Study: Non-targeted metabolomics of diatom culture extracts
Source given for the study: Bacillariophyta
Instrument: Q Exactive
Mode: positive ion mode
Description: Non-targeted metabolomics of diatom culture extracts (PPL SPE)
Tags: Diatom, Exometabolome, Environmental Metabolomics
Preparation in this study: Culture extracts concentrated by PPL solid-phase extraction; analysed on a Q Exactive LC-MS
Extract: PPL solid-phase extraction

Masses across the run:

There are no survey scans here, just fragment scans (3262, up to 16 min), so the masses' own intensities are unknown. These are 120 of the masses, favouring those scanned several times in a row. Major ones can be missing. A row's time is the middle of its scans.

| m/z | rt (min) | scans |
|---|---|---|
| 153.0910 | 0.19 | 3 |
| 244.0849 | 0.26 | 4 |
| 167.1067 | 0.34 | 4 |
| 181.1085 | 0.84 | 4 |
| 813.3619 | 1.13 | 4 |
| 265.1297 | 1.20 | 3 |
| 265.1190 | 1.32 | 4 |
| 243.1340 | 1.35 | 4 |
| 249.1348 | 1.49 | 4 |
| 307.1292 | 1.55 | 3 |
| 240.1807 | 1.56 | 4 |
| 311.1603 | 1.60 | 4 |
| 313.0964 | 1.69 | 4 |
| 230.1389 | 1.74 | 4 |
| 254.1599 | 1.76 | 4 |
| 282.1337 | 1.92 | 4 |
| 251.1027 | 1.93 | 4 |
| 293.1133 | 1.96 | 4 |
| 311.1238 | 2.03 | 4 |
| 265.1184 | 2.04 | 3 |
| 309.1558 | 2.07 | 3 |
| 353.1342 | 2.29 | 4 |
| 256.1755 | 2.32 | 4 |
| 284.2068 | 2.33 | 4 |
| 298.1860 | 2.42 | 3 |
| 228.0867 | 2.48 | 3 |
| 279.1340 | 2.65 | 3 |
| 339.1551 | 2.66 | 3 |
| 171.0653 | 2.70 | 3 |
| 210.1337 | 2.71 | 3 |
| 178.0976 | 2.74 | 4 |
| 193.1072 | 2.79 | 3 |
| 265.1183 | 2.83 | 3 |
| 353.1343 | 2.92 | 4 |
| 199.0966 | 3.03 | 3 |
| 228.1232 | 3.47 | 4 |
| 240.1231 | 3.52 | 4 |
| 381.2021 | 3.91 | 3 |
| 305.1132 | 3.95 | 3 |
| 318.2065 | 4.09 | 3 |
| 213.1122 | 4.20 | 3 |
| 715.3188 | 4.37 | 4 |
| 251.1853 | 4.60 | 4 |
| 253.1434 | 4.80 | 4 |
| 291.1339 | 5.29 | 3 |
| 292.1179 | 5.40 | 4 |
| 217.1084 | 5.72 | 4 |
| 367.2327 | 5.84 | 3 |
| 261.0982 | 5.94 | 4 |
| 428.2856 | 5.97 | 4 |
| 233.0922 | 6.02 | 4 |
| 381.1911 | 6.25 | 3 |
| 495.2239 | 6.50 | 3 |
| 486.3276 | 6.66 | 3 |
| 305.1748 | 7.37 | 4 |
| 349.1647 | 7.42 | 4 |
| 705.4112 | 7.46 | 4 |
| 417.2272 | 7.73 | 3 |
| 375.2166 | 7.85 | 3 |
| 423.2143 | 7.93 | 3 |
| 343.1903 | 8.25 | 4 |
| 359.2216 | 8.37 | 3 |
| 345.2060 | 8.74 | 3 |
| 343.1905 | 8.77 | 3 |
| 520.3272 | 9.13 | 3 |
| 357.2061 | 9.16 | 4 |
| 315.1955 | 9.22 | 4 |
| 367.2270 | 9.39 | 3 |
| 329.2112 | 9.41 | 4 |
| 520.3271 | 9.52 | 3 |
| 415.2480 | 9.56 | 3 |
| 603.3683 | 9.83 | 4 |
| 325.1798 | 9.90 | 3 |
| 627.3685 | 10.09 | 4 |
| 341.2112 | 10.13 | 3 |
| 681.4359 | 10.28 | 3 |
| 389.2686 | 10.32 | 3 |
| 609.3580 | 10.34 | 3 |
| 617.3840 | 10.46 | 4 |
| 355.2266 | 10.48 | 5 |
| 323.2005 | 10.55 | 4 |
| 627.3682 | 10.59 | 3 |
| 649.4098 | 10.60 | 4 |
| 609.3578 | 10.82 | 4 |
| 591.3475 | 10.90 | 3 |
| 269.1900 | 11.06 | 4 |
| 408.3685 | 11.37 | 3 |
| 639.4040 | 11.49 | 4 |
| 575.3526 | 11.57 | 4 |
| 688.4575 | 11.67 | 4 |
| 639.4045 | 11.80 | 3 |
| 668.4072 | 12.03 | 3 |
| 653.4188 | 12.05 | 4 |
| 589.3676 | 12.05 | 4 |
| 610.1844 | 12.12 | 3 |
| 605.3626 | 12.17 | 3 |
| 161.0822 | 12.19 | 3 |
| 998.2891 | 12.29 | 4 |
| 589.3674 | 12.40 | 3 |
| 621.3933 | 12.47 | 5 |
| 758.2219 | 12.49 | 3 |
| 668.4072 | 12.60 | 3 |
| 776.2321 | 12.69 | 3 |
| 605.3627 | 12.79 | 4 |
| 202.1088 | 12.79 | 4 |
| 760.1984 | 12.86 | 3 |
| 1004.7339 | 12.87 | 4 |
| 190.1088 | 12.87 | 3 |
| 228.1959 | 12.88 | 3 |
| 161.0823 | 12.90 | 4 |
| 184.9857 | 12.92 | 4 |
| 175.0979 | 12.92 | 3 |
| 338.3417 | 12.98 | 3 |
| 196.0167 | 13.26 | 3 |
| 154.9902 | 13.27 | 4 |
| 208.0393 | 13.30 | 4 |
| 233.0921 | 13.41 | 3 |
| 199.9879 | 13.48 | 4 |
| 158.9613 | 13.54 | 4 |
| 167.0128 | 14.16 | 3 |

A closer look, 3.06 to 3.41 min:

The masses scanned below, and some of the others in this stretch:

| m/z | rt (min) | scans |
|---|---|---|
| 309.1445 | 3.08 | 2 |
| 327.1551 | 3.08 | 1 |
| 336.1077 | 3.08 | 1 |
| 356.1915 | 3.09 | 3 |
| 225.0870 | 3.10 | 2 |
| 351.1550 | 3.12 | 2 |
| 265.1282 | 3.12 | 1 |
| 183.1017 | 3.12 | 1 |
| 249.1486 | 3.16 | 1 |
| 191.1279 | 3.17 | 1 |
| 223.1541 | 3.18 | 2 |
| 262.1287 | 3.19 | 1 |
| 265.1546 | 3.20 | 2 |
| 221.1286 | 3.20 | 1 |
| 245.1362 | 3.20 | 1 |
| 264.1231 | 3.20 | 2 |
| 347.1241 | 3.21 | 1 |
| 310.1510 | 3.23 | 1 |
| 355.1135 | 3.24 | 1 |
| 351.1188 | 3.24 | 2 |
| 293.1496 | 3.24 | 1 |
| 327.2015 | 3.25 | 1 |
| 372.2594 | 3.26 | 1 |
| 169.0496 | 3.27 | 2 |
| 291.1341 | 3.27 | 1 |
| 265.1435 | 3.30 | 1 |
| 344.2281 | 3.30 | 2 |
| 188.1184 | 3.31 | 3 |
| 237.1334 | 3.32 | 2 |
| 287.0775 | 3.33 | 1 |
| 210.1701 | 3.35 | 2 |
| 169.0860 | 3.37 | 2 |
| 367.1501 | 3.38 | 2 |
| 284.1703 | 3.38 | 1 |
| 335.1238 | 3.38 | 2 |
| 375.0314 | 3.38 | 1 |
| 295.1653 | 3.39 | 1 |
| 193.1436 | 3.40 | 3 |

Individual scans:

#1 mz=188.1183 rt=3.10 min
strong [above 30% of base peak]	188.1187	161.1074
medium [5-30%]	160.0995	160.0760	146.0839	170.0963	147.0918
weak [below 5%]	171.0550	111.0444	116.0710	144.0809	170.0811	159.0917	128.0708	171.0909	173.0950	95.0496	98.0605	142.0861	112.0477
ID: Ion formula C11H14N3+; adduct and structure open. (p = 1.00).
Annotated peaks:
  m/z 146.0839 C9H10N2+•
  m/z 147.0918 C9H11N2+
  m/z 160.0995 C10H12N2+•
  m/z 161.1074 C10H13N2+
  m/z 188.1187 C11H14N3+ precursor

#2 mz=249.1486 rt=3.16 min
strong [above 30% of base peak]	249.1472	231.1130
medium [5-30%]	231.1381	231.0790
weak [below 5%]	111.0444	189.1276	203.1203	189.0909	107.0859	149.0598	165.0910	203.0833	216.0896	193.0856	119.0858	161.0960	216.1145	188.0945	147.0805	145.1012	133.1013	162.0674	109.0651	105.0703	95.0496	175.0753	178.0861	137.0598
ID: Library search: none. Formula: undetermined. Precursor loses H2O to 231.1381, C2H4O2 to 189.1276. By mass alone: 111.0444 C6H7O2+, 107.0859 C8H11+.

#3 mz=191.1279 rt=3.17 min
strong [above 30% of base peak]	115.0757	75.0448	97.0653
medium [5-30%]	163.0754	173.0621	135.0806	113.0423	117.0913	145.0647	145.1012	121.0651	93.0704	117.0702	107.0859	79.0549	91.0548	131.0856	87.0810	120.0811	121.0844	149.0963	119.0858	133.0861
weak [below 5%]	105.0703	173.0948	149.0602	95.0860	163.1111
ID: Ion formula C9H19O4+; adduct and structure open. (p = 1.00).
Annotated peaks:
  m/z 75.0448 C3H7O2+
  m/z 79.0549 C6H7+
  m/z 87.0810 C5H11O+
  m/z 91.0548 C7H7+
  m/z 93.0704 C7H9+
  m/z 95.0860 C7H11+
  m/z 97.0653 C6H9O+
  m/z 105.0703 C8H9+
  m/z 107.0859 C8H11+
  m/z 115.0757 C6H11O2+
  m/z 117.0913 C6H13O2+
  m/z 119.0858 C9H11+
  m/z 121.0651 C8H9O+

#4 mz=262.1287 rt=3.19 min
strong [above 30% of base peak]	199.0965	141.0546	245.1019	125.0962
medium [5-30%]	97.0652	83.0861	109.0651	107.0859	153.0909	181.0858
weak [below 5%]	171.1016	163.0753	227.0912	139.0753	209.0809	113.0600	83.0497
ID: Likely formula C11H16O6 ([M+NH4]+, ion C11H20NO6+). (p = 0.99).
Annotated peaks:
  m/z 83.0861 C6H11+
  m/z 97.0652 C6H9O+
  m/z 107.0859 C8H11+
  m/z 109.0651 C7H9O+
  m/z 125.0962 C8H13O+
  m/z 141.0546 C7H9O3+
  m/z 153.0909 C9H13O2+
  m/z 171.1016 C9H15O3+
  m/z 181.0858 C10H13O3+
  m/z 199.0965 C10H15O4+
  m/z 245.1019 C11H17O6+

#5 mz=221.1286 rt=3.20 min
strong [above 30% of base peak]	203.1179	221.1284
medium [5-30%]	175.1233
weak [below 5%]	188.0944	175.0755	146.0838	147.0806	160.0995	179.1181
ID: Likely formula C12H16N2O2 ([M+H]+, ion C12H17N2O2+). (p = 0.81).
Annotated peaks:
  m/z 175.1233 C11H15N2+
  m/z 203.1179 C12H15N2O+
  m/z 221.1284 C12H17N2O2+ precursor

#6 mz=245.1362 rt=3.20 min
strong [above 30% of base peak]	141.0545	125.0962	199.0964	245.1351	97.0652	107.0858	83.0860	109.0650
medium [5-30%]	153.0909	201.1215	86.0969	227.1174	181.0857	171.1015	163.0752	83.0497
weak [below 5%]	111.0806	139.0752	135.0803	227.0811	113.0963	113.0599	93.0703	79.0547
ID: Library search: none. Formula: undetermined. By mass alone: 171.1015 C9H15O3+, 107.0858 C8H11+, 86.0969 C5H12N+, 83.0860 C6H11+.

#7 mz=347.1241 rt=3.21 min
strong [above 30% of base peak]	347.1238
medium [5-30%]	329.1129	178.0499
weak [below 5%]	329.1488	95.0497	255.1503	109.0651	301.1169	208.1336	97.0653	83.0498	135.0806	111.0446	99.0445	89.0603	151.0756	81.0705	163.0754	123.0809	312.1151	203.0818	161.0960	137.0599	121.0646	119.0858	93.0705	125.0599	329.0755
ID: Ion formula probably C17H19N2O6+. (p = 0.57).
Chance of each structure for C17H18N2O6 [M+H]+:
  Miraxanthin V, O=C(O)C1=CC(=CC=NCCc2ccc(O)c(O)c2)CC(C(=O)O)N1 (0.29)
  not listed (0.71)
Annotated peaks:
  m/z 81.0705 C6H9+
  m/z 83.0498 C5H7O+
  m/z 89.0603 C4H9O2+
  m/z 93.0705 C7H9+
  m/z 95.0497 C6H7O+
  m/z 97.0653 C6H9O+
  m/z 99.0445 C5H7O2+
  m/z 109.0651 C7H9O+
  m/z 111.0446 C6H7O2+
  m/z 119.0858 C9H11+
  m/z 121.0646 C8H9O+
  m/z 125.0599 C7H9O2+
  m/z 137.0599 C8H9O2+
  m/z 151.0756 C9H11O2+
  m/z 161.0960 C11H13O+
  m/z 163.0754 C10H11O2+
  m/z 178.0499 C9H8NO3+
  m/z 203.0818 C11H11N2O2+
  m/z 329.1129 C17H17N2O5+
  m/z 347.1238 C17H19N2O6+ precursor

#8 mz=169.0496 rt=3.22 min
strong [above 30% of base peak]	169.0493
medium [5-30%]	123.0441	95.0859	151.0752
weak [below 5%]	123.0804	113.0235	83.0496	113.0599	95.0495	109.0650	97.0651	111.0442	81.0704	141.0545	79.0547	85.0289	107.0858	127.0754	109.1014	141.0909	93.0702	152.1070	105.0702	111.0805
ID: Likely formula C8H8O4 ([M+H]+, ion C8H9O4+). (p = 0.94).
Annotated peaks:
  m/z 79.0547 C6H7+
  m/z 81.0704 C6H9+
  m/z 83.0496 C5H7O+
  m/z 95.0495 C6H7O+
  m/z 97.0651 C6H9O+
  m/z 111.0442 C6H7O2+
  m/z 113.0235 C5H5O3+
  m/z 113.0599 C6H9O2+
  m/z 123.0441 C7H7O2+
  m/z 141.0545 C7H9O3+
  m/z 169.0493 C8H9O4+ precursor

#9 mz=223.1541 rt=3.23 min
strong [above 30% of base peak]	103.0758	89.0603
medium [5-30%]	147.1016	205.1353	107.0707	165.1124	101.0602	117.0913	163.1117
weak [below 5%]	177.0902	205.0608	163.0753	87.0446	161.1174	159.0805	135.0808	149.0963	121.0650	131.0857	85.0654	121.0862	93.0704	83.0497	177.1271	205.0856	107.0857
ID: Likely formula C10H22O5 ([M+H]+, ion C10H23O5+). (p = 0.96). Likely class: Organooxygen compounds.
Chance of each structure for C10H22O5 [M+H]+:
  CC(O)COC(C)COCCOCCO (in silico) (0.16)
  2-[2-[2-(2-hydroxyethoxy)ethoxy]propoxy]propan-1-ol, CC(CO)OCC(C)OCCOCCO (0.08)
  CC(CO)OC(C)COCCOCCO (in silico) (0.03)
  not listed (0.73)
Annotated peaks:
  m/z 89.0603 C4H9O2+
  m/z 101.0602 C5H9O2+
  m/z 103.0758 C5H11O2+
  m/z 107.0707 C4H11O3+
  m/z 117.0913 C6H13O2+
  m/z 147.1016 C7H15O3+
  m/z 165.1124 C7H17O4+

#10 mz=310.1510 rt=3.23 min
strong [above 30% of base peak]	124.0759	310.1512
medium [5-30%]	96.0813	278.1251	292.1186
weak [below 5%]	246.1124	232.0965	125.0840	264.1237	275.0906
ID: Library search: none. Formula: undetermined. By mass alone: 124.0759 C7H10NO+, 96.0813 C6H10N+.

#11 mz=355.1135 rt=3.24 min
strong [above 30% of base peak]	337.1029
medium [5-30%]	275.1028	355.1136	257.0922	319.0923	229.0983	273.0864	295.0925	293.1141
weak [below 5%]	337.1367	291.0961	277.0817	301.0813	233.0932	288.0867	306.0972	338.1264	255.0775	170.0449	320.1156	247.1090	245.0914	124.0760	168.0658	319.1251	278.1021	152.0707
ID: Likely formula C15H18N2O8 ([M+H]+, ion C15H19N2O8+). (p = 0.85).
Chance of each structure for C15H18N2O8 [M+H]+:
  O=C(O)CCCC(NC=CC1=CC(C(=O)O)=NC(C(=O)O)C1)C(=O)O (in silico) (0.08)
  Nc1c(CC(=O)O)c(N)c(CC(=O)O)c(CC(=O)O)c1CCC(=O)O (0.04)
  Nc1c(CCC(=O)O)c(CC(=O)O)c(N)c(CC(=O)O)c1CC(=O)O (0.03)
  not listed (0.85)
Annotated peaks:
  m/z 229.0983 C13H13N2O2+
  m/z 257.0922 C14H13N2O3+
  m/z 273.0864 C14H13N2O4+
  m/z 275.1028 C14H15N2O4+
  m/z 277.0817 C13H13N2O5+
  m/z 293.1141 C14H17N2O5+
  m/z 295.0925 C13H15N2O6+
  m/z 319.0923 C15H15N2O6+
  m/z 337.1029 C15H17N2O7+
  m/z 355.1136 C15H19N2O8+ precursor

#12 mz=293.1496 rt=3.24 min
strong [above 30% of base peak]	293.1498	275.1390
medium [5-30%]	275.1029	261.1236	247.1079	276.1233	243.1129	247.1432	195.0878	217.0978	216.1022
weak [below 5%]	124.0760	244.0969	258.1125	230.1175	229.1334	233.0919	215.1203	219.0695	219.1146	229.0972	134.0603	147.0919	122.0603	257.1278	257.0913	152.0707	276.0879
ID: Ion formula C15H21N2O4+; adduct and structure open. (p = 0.98).
Annotated peaks:
  m/z 122.0603 C7H8NO+
  m/z 124.0760 C7H10NO+
  m/z 134.0603 C8H8NO+
  m/z 147.0919 C9H11N2+
  m/z 152.0707 C8H10NO2+
  m/z 216.1022 C13H14NO2+
  m/z 217.0978 C12H13N2O2+
  m/z 229.0972 C13H13N2O2+
  m/z 229.1334 C14H17N2O+
  m/z 230.1175 C14H16NO2+
  m/z 233.0919 C12H13N2O3+
  m/z 243.1129 C14H15N2O2+
  m/z 244.0969 C14H14NO3+
  m/z 247.1079 C13H15N2O3+
  m/z 257.1278 C15H17N2O2+
  m/z 258.1125 C15H16NO3+
  m/z 261.1236 C14H17N2O3+
  m/z 275.1390 C15H19N2O3+
  m/z 276.1233 C15H18NO4+
  m/z 293.1498 C15H21N2O4+ precursor

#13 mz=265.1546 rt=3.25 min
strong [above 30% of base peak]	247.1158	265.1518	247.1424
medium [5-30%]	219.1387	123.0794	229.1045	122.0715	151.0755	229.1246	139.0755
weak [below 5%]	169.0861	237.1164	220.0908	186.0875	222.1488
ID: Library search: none. Formula: undetermined. By mass alone: 151.0755 C9H11O2+, 139.0755 C8H11O2+.

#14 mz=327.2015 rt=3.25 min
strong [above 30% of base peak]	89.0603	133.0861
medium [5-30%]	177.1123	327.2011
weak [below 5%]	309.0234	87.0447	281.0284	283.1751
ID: Ion formula C14H31O8+; adduct and structure open. (p = 1.00). Likely class: Organooxygen compounds.
Annotated peaks:
  m/z 89.0603 C4H9O2+
  m/z 177.1123 C8H17O4+
  m/z 327.2011 C14H31O8+ precursor

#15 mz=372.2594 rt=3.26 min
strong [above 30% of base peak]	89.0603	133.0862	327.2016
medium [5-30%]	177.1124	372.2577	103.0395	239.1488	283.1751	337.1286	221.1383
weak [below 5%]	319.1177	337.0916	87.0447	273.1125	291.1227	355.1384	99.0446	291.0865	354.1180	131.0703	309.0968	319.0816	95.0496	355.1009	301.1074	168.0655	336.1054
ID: Likely formula C16H34O8 ([M+NH4]+, ion C16H38NO8+). (p = 0.96).
Chance of each structure for C16H34O8 [M+NH4]+:
  CCOCCOCCOCCOCCOCCOCCOCCO (0.20)
  not listed (0.80)
Annotated peaks:
  m/z 87.0447 C4H7O2+
  m/z 89.0603 C4H9O2+
  m/z 103.0395 C4H7O3+
  m/z 177.1124 C8H17O4+
  m/z 239.1488 C10H23O6+
  m/z 283.1751 C12H27O7+
  m/z 327.2016 C14H31O8+
  m/z 372.2577 C16H38NO8+ precursor

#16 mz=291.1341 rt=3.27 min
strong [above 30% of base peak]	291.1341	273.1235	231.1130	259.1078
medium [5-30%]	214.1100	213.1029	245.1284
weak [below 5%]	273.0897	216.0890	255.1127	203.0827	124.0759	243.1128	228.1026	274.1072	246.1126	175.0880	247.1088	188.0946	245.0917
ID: Ion formula C15H19N2O4+; adduct and structure open. (p = 1.00).
Annotated peaks:
  m/z 213.1029 C13H13N2O+
  m/z 214.1100 C13H14N2O+•
  m/z 231.1130 C13H15N2O2+
  m/z 245.1284 C14H17N2O2+
  m/z 259.1078 C14H15N2O3+
  m/z 273.1235 C15H17N2O3+
  m/z 291.1341 C15H19N2O4+ precursor

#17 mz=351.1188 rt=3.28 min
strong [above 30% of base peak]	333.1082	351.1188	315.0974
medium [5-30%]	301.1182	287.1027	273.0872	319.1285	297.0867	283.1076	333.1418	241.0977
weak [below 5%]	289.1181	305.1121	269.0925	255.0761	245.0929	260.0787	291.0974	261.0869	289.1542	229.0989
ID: Likely formula C16H18N2O7 ([M+H]+, ion C16H19N2O7+). (p = 0.89).
Annotated peaks:
  m/z 241.0977 C14H13N2O2+
  m/z 273.0872 C14H13N2O4+
  m/z 287.1027 C15H15N2O4+
  m/z 297.0867 C16H13N2O4+
  m/z 315.0974 C16H15N2O5+
  m/z 333.1082 C16H17N2O6+
  m/z 351.1188 C16H19N2O7+ precursor

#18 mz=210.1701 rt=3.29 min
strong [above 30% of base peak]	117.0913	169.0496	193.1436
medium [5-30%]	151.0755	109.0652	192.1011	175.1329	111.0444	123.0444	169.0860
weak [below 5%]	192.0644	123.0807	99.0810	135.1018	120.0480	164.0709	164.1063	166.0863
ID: Likely formula C9H20O4 ([M+NH4]+, ion C9H24NO4+). (p = 0.96). Likely class: Organooxygen compounds.
Annotated peaks:
  m/z 99.0810 C6H11O+
  m/z 109.0652 C7H9O+
  m/z 117.0913 C6H13O2+
  m/z 175.1329 C9H19O3+
  m/z 193.1436 C9H21O4+

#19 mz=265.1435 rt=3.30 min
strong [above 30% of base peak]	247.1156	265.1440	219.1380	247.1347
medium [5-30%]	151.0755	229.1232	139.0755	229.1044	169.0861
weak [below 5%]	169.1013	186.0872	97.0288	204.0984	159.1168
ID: Likely formula C15H20O4 ([M+H]+, ion C15H21O4+).

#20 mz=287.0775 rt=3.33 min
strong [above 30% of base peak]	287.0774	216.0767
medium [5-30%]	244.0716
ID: Likely formula C13H10N4O4 ([M+H]+, ion C13H11N4O4+). (p = 0.98). Likely class: Pteridines and derivatives.
Annotated peaks:
  m/z 216.0767 C11H10N3O2+
  m/z 244.0716 C12H10N3O3+
  m/z 287.0774 C13H11N4O4+ precursor

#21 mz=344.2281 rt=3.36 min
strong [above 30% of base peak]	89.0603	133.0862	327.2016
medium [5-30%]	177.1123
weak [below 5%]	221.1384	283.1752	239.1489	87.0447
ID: Best structure, with high confidence: heptaethylene glycol, OCCOCCOCCOCCOCCOCCOCCO (C14H30O8, [M+NH4]+). (p = 0.96). Likely class: Organooxygen compounds.
Chance of each structure for C14H30O8 [M+NH4]+:
  heptaethylene glycol, OCCOCCOCCOCCOCCOCCOCCO (0.96)
  not listed (0.04)
Annotated peaks:
  m/z 89.0603 C4H9O2+ (*CCOCCO)
  m/z 177.1123 C8H17O4+ (*CCOCCOCCOCCO)
  m/z 327.2016 C14H31O8+

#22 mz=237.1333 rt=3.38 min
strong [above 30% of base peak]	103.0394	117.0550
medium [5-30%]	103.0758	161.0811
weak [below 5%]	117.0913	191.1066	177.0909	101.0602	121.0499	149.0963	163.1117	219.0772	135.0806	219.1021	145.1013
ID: Likely formula C10H20O6 ([M+H]+, ion C10H21O6+). (p = 0.96).
Annotated peaks:
  m/z 103.0394 C4H7O3+
  m/z 103.0758 C5H11O2+
  m/z 117.0550 C5H9O3+
  m/z 161.0811 C7H13O4+

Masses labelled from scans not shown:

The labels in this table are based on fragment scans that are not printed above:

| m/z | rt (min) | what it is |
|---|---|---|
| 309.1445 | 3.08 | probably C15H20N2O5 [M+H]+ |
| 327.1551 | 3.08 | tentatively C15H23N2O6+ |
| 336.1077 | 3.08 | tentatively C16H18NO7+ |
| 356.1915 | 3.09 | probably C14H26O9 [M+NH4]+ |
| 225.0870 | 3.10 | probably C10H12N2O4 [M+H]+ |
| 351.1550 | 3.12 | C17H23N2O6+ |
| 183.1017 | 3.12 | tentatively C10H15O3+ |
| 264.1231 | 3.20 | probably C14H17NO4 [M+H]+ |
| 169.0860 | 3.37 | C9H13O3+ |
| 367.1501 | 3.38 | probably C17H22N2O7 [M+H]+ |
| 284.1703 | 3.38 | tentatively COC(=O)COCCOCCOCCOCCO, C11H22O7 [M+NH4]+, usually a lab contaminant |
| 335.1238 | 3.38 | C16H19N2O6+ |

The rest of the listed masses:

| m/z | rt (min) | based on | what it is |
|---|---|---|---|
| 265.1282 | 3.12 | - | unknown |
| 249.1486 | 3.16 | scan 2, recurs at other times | unknown (perhaps background, or a peak's tail) |
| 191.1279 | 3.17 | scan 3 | C9H19O4+ |
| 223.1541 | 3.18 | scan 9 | probably C10H22O5 [M+H]+ |
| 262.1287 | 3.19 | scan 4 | probably C11H16O6 [M+NH4]+ |
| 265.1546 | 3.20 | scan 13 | unknown |
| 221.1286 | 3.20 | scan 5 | probably C12H16N2O2 [M+H]+ |
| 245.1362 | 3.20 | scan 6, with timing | probably [M+Na]+ of the molecule that gives 223.1541 (C10H22O5) |
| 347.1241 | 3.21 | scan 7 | tentatively C17H19N2O6+ |
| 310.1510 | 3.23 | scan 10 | unknown |
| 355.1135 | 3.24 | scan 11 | probably C15H18N2O8 [M+H]+ |
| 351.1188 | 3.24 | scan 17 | probably C16H18N2O7 [M+H]+ |
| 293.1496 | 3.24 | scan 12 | C15H21N2O4+ |
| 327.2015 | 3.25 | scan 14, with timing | probably [M+H]+ of the molecule that gives 344.2281 (heptaethylene glycol), usually a lab contaminant |
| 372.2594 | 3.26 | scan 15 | probably C16H34O8 [M+NH4]+ |
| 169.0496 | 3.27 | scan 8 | probably C8H8O4 [M+H]+ |
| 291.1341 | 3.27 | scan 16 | C15H19N2O4+ |
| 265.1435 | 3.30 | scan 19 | probably C15H20O4 [M+H]+ |
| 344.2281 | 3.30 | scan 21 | heptaethylene glycol, C14H30O8 [M+NH4]+, usually a lab contaminant |
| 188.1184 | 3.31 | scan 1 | C11H14N3+ |
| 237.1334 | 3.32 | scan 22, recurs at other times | probably C10H20O6 [M+H]+ (perhaps background, or a peak's tail) |
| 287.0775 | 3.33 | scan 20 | probably C13H10N4O4 [M+H]+ |
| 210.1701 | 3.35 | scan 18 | probably C9H20O4 [M+NH4]+ |
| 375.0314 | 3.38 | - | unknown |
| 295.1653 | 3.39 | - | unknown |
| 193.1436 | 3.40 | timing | probably [M+H]+ of the molecule that gives 210.1701 (C9H20O4) |

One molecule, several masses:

- At 3.18 min, 2 masses probably come from one molecule, C10H22O5: 223.1541 [M+H]+ and 245.1362 [M+Na]+.
- At 3.30 min, 2 masses probably come from one molecule, heptaethylene glycol (C14H30O8), usually a lab contaminant: 344.2281 [M+NH4]+ and 327.2015 [M+H]+.
- At 3.35 min, 2 masses probably come from one molecule, C9H20O4: 210.1701 [M+NH4]+ and 193.1436 [M+H]+.